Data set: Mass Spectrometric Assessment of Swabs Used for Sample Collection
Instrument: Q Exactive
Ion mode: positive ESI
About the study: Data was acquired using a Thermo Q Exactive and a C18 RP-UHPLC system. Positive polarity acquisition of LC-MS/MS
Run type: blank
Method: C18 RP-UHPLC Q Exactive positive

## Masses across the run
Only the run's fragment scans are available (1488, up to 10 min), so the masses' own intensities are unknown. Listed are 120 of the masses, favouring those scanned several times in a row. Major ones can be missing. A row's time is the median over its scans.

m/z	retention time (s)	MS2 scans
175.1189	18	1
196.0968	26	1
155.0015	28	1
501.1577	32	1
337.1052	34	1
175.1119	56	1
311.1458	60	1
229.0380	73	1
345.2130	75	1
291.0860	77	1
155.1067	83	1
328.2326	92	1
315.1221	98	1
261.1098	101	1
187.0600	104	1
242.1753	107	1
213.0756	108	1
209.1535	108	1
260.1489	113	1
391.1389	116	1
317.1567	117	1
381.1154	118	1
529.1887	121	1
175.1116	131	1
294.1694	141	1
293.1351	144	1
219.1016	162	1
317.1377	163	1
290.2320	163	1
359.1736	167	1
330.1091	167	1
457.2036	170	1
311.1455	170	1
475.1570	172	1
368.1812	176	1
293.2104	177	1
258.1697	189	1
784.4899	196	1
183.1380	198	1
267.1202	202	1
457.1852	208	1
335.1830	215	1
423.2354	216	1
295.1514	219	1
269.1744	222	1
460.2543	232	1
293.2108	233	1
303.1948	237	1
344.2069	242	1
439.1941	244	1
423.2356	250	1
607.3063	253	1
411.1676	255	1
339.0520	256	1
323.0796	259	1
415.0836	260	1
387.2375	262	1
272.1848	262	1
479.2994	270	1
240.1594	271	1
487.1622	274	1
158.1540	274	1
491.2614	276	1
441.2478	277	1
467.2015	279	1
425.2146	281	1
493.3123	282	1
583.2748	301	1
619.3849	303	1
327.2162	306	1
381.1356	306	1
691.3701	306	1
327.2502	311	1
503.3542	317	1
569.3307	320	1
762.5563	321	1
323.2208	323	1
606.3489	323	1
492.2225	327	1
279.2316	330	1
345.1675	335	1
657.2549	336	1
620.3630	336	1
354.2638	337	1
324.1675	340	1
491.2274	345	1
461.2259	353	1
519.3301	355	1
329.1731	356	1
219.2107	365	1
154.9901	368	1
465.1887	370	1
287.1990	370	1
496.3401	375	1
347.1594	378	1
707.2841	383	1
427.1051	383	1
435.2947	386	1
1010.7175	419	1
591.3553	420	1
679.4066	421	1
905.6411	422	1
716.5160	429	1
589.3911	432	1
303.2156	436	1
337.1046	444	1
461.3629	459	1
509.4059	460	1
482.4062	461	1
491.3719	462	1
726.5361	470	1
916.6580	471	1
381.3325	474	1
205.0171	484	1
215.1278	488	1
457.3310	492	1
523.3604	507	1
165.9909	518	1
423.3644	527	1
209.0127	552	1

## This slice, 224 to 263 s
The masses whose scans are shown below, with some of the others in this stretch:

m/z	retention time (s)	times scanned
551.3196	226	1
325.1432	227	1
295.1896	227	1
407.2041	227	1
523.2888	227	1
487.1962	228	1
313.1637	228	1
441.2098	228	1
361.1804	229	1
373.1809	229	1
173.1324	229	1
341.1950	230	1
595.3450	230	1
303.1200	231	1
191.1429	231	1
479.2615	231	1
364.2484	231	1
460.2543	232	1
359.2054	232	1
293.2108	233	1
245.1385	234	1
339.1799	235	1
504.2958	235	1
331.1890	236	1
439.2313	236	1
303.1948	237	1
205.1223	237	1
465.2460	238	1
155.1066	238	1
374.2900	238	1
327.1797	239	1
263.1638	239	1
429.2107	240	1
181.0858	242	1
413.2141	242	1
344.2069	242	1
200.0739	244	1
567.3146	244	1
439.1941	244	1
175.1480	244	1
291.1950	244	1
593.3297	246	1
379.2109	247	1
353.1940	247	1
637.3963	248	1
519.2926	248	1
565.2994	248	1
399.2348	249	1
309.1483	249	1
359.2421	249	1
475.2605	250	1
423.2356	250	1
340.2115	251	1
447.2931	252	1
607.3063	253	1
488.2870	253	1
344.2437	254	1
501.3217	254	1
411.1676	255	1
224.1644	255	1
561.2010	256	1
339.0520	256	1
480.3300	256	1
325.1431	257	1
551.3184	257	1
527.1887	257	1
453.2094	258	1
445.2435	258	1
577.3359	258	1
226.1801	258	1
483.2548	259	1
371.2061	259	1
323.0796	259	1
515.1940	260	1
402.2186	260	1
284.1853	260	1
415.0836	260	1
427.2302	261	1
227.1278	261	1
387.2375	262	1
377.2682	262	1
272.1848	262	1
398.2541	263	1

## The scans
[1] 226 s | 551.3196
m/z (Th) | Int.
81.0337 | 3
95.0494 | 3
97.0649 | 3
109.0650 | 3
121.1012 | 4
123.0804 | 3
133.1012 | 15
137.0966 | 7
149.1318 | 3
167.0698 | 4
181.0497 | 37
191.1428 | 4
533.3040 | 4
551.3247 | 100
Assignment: Small ions: 137.0966 C9H13O+, 133.1012 C10H13+, 121.1012 C9H13+, 109.0650 C7H9O+, 95.0494 C6H7O+. No formula scored well. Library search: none.

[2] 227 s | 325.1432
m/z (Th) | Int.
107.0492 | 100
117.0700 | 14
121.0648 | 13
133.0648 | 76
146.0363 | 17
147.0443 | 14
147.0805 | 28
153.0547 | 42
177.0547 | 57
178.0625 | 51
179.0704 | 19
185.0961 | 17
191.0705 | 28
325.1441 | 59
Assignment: Ion formula C20H21O4+; adduct and structure open.

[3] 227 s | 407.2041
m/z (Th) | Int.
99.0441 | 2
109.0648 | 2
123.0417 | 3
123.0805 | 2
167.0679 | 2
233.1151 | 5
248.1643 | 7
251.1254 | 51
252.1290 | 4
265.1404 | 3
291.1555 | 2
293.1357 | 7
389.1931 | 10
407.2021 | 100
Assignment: Losses from the precursor: H2O to 389.1931. Ion C20H32NaO7+, likely [M+Na]+ of C20H32O7; structure open. A better scan would help confirm this.

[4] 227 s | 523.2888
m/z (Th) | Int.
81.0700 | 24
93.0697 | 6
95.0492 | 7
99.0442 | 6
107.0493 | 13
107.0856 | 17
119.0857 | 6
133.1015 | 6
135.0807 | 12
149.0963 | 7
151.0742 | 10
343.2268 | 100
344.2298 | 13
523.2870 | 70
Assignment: Losses from the precursor: C6H12O6 to 343.2268. Small ions: 135.0807 C9H11O+, 107.0856 C8H11+, 107.0493 C7H7O+, 95.0492 C6H7O+, 81.0700 C6H9+. No formula scored well. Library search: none.

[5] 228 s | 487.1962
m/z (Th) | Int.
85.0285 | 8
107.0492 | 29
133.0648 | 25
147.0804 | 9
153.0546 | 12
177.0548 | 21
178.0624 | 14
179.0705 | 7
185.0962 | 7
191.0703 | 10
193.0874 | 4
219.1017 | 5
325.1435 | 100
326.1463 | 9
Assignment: Losses from the precursor: C6H10O5 to 325.1435. Tentative formulas, best first: C26H31O9+ 0.88. Under C26H31O9+: fragment formulas: 325.1435 C20H21O4+, 107.0492 C7H7O+. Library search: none.

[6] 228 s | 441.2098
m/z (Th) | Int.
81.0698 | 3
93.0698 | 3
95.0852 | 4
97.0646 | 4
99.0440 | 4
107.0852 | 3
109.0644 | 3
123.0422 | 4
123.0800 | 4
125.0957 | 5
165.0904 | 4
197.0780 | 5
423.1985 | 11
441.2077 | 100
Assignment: Tentative formulas, best first: C20H34NaO9+ 0.58. Top candidate: [M+Na]+ of C20H34O9. Under C20H34NaO9+: fragment formulas: 423.1985 C20H32NaO8+, 197.0780 C8H14NaO4+, 165.0904 C10H13O2+, 95.0852 C7H11+. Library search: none.

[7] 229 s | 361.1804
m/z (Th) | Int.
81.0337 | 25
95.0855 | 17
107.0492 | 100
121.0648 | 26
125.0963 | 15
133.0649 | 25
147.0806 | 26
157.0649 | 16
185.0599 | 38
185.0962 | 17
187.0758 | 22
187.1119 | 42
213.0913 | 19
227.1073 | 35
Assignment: Small ions: 121.0648 C8H9O+, 107.0492 C7H7O+, 95.0855 C7H11+, 81.0337 C5H5O+. Tentative formulas, best first: C24H25O3+ 0.46. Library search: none.

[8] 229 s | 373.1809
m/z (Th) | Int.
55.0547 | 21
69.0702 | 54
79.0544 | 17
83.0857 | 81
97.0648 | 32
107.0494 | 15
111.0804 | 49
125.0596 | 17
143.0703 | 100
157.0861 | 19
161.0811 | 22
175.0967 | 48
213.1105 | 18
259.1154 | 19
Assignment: Small ions: 143.0703 C7H11O3+, 111.0804 C7H11O+, 97.0648 C6H9O+, 83.0857 C6H11+, 69.0702 C5H9+. No formula scored well. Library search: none.

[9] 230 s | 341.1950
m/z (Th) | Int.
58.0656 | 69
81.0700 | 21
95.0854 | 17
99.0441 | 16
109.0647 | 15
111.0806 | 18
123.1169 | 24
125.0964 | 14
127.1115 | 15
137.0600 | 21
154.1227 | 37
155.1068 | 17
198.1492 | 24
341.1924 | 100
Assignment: Small ions: 154.1227 C9H16NO+, 137.0600 C8H9O2+, 123.1169 C9H15+, 81.0700 C6H9+, 58.0656 C3H8N+. No formula scored well. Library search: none.

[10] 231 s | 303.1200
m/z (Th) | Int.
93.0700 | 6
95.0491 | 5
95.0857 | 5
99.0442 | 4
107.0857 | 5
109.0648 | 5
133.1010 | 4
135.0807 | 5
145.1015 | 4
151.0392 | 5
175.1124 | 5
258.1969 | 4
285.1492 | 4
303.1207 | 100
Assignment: Ion C15H20NaO5+, likely [M+Na]+ of C15H20O5; structure open.
Candidates for C15H20O5 [M+Na]+, with the chance of each:
CC1=CC2OC3C(O)C(O)C(C)(C2(C=O)CC1)C31CO1, p=5%
Phaseic acid, CC(C=CC1(O)C2(C)COC1(C)CC(=O)C2)=CC(=O)O, p=5%
Hymenoflorin, CC1CC2OC(=O)C(O)(CO)C2CC2(C)C(=O)C=CC12, p=3%
none of these, p=87%

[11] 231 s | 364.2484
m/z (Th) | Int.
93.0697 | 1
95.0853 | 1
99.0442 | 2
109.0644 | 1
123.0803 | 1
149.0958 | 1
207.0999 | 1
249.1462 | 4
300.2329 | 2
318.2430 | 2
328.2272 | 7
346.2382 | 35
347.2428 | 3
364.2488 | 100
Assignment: Ion formula C21H34NO4+; adduct and structure open.

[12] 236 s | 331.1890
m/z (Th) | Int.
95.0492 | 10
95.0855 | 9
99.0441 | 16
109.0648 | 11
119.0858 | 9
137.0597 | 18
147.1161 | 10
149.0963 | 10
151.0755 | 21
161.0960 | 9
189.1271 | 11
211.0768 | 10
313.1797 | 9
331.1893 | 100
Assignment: Fragments: 189.1271 C13H17O+, 151.0755 C9H11O2+, 147.1161 C11H15+, 137.0597 C8H9O2+, 109.0648 C7H9O+, 99.0441 C5H7O2+. Ion formula C20H27O4+; adduct and structure open.

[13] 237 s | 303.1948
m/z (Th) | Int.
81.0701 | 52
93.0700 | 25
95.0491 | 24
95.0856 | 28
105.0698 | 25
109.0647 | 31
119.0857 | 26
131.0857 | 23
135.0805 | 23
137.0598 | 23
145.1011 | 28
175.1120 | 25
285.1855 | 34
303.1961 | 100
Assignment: Level 4: C19H27O3+.

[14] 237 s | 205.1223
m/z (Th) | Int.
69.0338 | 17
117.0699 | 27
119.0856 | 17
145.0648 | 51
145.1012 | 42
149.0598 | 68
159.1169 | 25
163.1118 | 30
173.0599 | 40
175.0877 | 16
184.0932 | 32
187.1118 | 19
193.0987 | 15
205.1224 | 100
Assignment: Fragments: 163.1118 C11H15O+, 159.1169 C12H15+, 149.0598 C9H9O2+, 145.1012 C11H13+, 145.0648 C10H9O+, 117.0699 C9H9+. Ion formula C13H17O2+; adduct and structure open.

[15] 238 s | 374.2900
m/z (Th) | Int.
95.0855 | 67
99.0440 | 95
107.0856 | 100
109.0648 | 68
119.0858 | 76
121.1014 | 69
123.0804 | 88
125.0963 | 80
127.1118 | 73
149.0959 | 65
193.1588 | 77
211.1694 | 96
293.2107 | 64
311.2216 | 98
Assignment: Assigned ions: 311.2216 C18H31O4+, 107.0856 C8H11+. Precursor ion composition C20H40NO5+; no structure assigned.

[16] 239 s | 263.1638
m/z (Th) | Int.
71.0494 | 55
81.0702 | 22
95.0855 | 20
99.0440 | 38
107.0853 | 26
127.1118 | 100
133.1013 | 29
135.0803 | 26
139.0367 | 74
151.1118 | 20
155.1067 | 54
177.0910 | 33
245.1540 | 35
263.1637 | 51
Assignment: Fragments: 127.1118 C8H15O+, 71.0494 C4H7O+. Ion formula C16H23O3+; adduct and structure open.

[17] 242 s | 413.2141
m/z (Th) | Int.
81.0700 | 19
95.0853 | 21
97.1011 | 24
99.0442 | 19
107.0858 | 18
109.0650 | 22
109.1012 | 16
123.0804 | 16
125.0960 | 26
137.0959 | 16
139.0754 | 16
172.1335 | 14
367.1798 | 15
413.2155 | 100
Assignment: Small ions: 109.0650 C7H9O+, 99.0442 C5H7O2+, 97.1011 C7H13+, 95.0853 C7H11+, 81.0700 C6H9+. No formula scored well. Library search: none.

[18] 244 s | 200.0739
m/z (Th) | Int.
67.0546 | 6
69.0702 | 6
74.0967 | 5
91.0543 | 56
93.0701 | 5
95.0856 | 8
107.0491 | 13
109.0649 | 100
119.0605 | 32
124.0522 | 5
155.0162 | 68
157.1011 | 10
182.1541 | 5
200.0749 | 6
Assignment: Fragment formulas: 155.0162 C7H7O2S+, 109.0649 C7H9O+, 91.0543 C7H7+. Ion formula C9H14NO2S+; adduct and structure open. Likely class: Benzene and substituted derivatives.

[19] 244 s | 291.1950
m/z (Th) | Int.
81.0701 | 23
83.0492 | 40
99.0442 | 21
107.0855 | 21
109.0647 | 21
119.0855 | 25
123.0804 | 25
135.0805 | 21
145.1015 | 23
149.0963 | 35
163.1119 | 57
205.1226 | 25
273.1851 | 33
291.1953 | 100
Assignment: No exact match. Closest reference: Normethandrone, CC1(O)CCC2C3CCC4=CC(=O)CCC4C3CCC21C ([M+H]+ 289.2162), shifted by +1.9793 (+O -CH2). Ion C18H27O3+, neutral C18H26O3. The formula is firmer than the structure.

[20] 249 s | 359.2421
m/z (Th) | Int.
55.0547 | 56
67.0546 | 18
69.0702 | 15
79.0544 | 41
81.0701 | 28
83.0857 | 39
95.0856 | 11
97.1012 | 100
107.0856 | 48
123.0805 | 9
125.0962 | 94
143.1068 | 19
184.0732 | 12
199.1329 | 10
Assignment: Formula C19H34O6 ([M+H]+), rings plus double bonds: 3. No structure assigned.

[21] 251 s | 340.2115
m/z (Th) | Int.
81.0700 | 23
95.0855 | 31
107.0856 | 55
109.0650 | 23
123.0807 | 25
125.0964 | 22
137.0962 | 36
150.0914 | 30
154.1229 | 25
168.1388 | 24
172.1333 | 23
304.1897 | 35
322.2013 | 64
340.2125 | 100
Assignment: Peaks explained: 322.2013 C18H28NO4+, 107.0856 C8H11+. Ion formula C18H30NO5+; adduct and structure open.

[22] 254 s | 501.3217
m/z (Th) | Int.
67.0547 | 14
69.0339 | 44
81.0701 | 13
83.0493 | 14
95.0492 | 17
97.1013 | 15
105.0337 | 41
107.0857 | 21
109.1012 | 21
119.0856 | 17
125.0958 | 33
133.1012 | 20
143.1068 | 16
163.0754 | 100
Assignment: Small ions: 133.1012 C10H13+, 109.1012 C8H13+, 107.0857 C8H11+, 95.0492 C6H7O+, 69.0339 C4H5O+. Tentative formulas, best first: C30H45O6+ 0.46. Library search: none.

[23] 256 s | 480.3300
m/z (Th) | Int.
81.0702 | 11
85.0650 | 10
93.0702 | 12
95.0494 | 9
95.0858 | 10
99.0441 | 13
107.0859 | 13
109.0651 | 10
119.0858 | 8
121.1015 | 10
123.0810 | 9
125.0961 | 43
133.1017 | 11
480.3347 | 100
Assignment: Peaks explained: 133.1017 C10H13+, 121.1015 C9H13+, 107.0859 C8H11+, 99.0441 C5H7O2+, 93.0702 C7H9+, 81.0702 C6H9+. Tentative composition C27H46NO6+.

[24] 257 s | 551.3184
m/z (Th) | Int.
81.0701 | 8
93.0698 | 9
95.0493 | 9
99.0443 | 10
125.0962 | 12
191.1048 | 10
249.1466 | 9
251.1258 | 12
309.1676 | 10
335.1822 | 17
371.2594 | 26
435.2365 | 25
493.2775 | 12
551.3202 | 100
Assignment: Small ions: 99.0443 C5H7O2+, 95.0493 C6H7O+, 93.0698 C7H9+, 81.0701 C6H9+. No formula scored well. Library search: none.

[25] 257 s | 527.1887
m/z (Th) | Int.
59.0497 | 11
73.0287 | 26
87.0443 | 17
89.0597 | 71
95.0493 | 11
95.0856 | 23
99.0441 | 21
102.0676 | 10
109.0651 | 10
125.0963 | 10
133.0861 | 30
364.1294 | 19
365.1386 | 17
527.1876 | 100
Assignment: Small ions: 133.0861 C6H13O3+, 99.0441 C5H7O2+, 95.0856 C7H11+, 89.0597 C4H9O2+, 73.0287 C3H5O2+. Commonly read as 133.0861 (polyethylene glycol unit), 89.0597 (polyethylene glycol unit), though other structures fit. Tentative formulas, best first: C26H32NaO10+ 0.25; C28H31O10+ 0.24. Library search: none.

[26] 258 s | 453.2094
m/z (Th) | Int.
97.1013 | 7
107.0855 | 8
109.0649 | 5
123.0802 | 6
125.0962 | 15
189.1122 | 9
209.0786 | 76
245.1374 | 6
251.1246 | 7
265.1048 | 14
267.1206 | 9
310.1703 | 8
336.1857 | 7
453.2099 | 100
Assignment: Assigned product ions: 267.1206 C12H20NaO5+, 265.1048 C12H18NaO5+, 209.0786 C9H14NaO4+. Ion C21H34NaO9+, likely [M+Na]+ of C21H34O9; structure open.

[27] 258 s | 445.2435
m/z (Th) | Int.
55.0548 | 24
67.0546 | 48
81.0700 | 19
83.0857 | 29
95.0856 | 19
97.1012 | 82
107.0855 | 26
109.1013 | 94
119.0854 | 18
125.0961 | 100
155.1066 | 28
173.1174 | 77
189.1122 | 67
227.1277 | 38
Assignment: Peaks explained: 109.1013 C8H13+, 97.1012 C7H13+. Ion C22H37O9+, likely [M+H]+ of C22H36O9; structure open.

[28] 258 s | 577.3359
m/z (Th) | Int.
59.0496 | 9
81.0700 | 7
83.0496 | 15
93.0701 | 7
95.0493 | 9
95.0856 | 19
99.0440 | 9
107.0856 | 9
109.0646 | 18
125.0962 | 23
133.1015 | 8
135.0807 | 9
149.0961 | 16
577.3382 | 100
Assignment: Peaks explained: 109.0646 C7H9O+, 95.0856 C7H11+. Tentative composition C32H49O9+.

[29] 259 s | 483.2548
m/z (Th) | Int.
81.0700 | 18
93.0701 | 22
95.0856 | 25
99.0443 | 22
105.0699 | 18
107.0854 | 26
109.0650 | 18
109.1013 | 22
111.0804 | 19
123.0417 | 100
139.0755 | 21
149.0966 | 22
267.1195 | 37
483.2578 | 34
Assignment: Small ions: 149.0966 C10H13O+, 109.1013 C8H13+, 107.0854 C8H11+, 99.0443 C5H7O2+, 95.0856 C7H11+. No formula scored well. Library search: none.

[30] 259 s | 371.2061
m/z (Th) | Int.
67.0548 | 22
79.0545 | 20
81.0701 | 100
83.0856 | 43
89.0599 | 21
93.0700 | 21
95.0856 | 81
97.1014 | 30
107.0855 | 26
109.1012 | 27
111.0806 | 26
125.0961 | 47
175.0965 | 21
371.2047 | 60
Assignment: Tentative composition C19H31O7+. Another ion of the same compound would help confirm this.

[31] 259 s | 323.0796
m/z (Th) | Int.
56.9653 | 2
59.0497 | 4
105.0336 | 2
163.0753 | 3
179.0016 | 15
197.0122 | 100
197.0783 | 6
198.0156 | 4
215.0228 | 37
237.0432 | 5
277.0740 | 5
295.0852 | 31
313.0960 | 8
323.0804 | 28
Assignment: Likely metal adduct ion.

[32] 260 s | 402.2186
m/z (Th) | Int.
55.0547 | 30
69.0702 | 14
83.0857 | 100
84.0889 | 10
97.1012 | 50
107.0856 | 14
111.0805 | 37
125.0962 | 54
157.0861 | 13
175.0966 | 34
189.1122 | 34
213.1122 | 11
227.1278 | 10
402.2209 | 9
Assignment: Small ions: 111.0805 C7H11O+, 107.0856 C8H11+, 97.1012 C7H13+, 83.0857 C6H11+, 55.0547 C4H7+. No formula scored well. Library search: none.

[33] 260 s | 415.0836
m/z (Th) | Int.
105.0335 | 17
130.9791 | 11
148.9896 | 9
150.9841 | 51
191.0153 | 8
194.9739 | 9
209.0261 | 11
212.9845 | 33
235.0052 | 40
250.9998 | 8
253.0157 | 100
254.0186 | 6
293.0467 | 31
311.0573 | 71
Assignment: Probably not a sample metabolite as such: iron adduct ion, FeC17H26NO5Cl+.

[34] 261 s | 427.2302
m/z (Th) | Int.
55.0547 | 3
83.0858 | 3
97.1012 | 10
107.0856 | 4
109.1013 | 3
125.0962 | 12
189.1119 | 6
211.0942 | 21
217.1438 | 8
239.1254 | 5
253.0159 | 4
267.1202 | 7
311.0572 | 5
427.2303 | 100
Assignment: Tentative composition C20H36NaO8+.

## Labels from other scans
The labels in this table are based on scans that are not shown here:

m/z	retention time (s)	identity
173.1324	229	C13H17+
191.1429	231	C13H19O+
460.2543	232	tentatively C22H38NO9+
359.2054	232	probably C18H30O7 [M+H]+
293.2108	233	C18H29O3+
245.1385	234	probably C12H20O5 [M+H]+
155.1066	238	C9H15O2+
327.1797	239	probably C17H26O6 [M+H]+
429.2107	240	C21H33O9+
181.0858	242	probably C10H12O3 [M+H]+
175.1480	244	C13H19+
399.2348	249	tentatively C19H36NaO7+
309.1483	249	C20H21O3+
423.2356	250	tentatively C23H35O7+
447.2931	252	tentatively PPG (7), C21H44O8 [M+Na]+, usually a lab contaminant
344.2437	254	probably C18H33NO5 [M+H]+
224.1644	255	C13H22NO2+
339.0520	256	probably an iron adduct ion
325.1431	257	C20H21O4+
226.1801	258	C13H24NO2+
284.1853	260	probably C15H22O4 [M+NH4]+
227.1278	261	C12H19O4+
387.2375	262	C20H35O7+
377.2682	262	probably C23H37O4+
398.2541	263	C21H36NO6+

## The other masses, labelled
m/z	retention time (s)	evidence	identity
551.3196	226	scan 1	not assigned
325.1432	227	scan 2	C20H21O4+
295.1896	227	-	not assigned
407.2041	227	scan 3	probably C20H32O7 [M+Na]+
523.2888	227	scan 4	not assigned
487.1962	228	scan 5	not assigned
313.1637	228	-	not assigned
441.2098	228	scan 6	not assigned
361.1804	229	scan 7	not assigned
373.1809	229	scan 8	not assigned
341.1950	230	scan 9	not assigned
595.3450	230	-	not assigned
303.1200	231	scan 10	probably C15H20O5 [M+Na]+
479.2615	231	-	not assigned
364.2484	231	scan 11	C21H34NO4+
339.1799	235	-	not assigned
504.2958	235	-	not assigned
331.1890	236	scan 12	C20H27O4+
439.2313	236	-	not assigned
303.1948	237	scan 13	C19H27O3+
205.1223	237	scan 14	C13H17O2+
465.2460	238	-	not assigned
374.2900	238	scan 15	C20H40NO5+
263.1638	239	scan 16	C16H23O3+
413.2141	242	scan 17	not assigned
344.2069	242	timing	probably [M+NH4]+ of the molecule that gives 327.1797 (C17H26O6)
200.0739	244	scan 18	C9H14NO2S+
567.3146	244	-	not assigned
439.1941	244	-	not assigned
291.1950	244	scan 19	probably C18H26O3 [M+H]+
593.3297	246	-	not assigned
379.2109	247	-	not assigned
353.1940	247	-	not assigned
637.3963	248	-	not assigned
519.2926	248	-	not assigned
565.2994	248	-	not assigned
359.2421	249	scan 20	probably C19H34O6 [M+H]+
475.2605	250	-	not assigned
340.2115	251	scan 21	C18H30NO5+
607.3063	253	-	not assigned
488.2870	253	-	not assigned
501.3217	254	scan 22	not assigned
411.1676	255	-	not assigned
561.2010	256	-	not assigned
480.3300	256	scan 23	tentatively C27H46NO6+
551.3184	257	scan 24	not assigned
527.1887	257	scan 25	not assigned
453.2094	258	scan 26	probably C21H34O9 [M+Na]+
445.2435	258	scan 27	probably C22H36O9 [M+H]+
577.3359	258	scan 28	tentatively C32H49O9+
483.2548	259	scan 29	not assigned
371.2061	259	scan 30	tentatively C19H31O7+
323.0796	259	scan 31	probably a metal adduct ion
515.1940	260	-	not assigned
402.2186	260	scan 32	not assigned
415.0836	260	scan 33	probably an iron adduct ion
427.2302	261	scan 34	tentatively C20H36NaO8+
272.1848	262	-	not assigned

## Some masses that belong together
- At 239 s, 2 masses probably come from one molecule, C17H26O6: 327.1797 [M+H]+ and 344.2069 [M+NH4]+.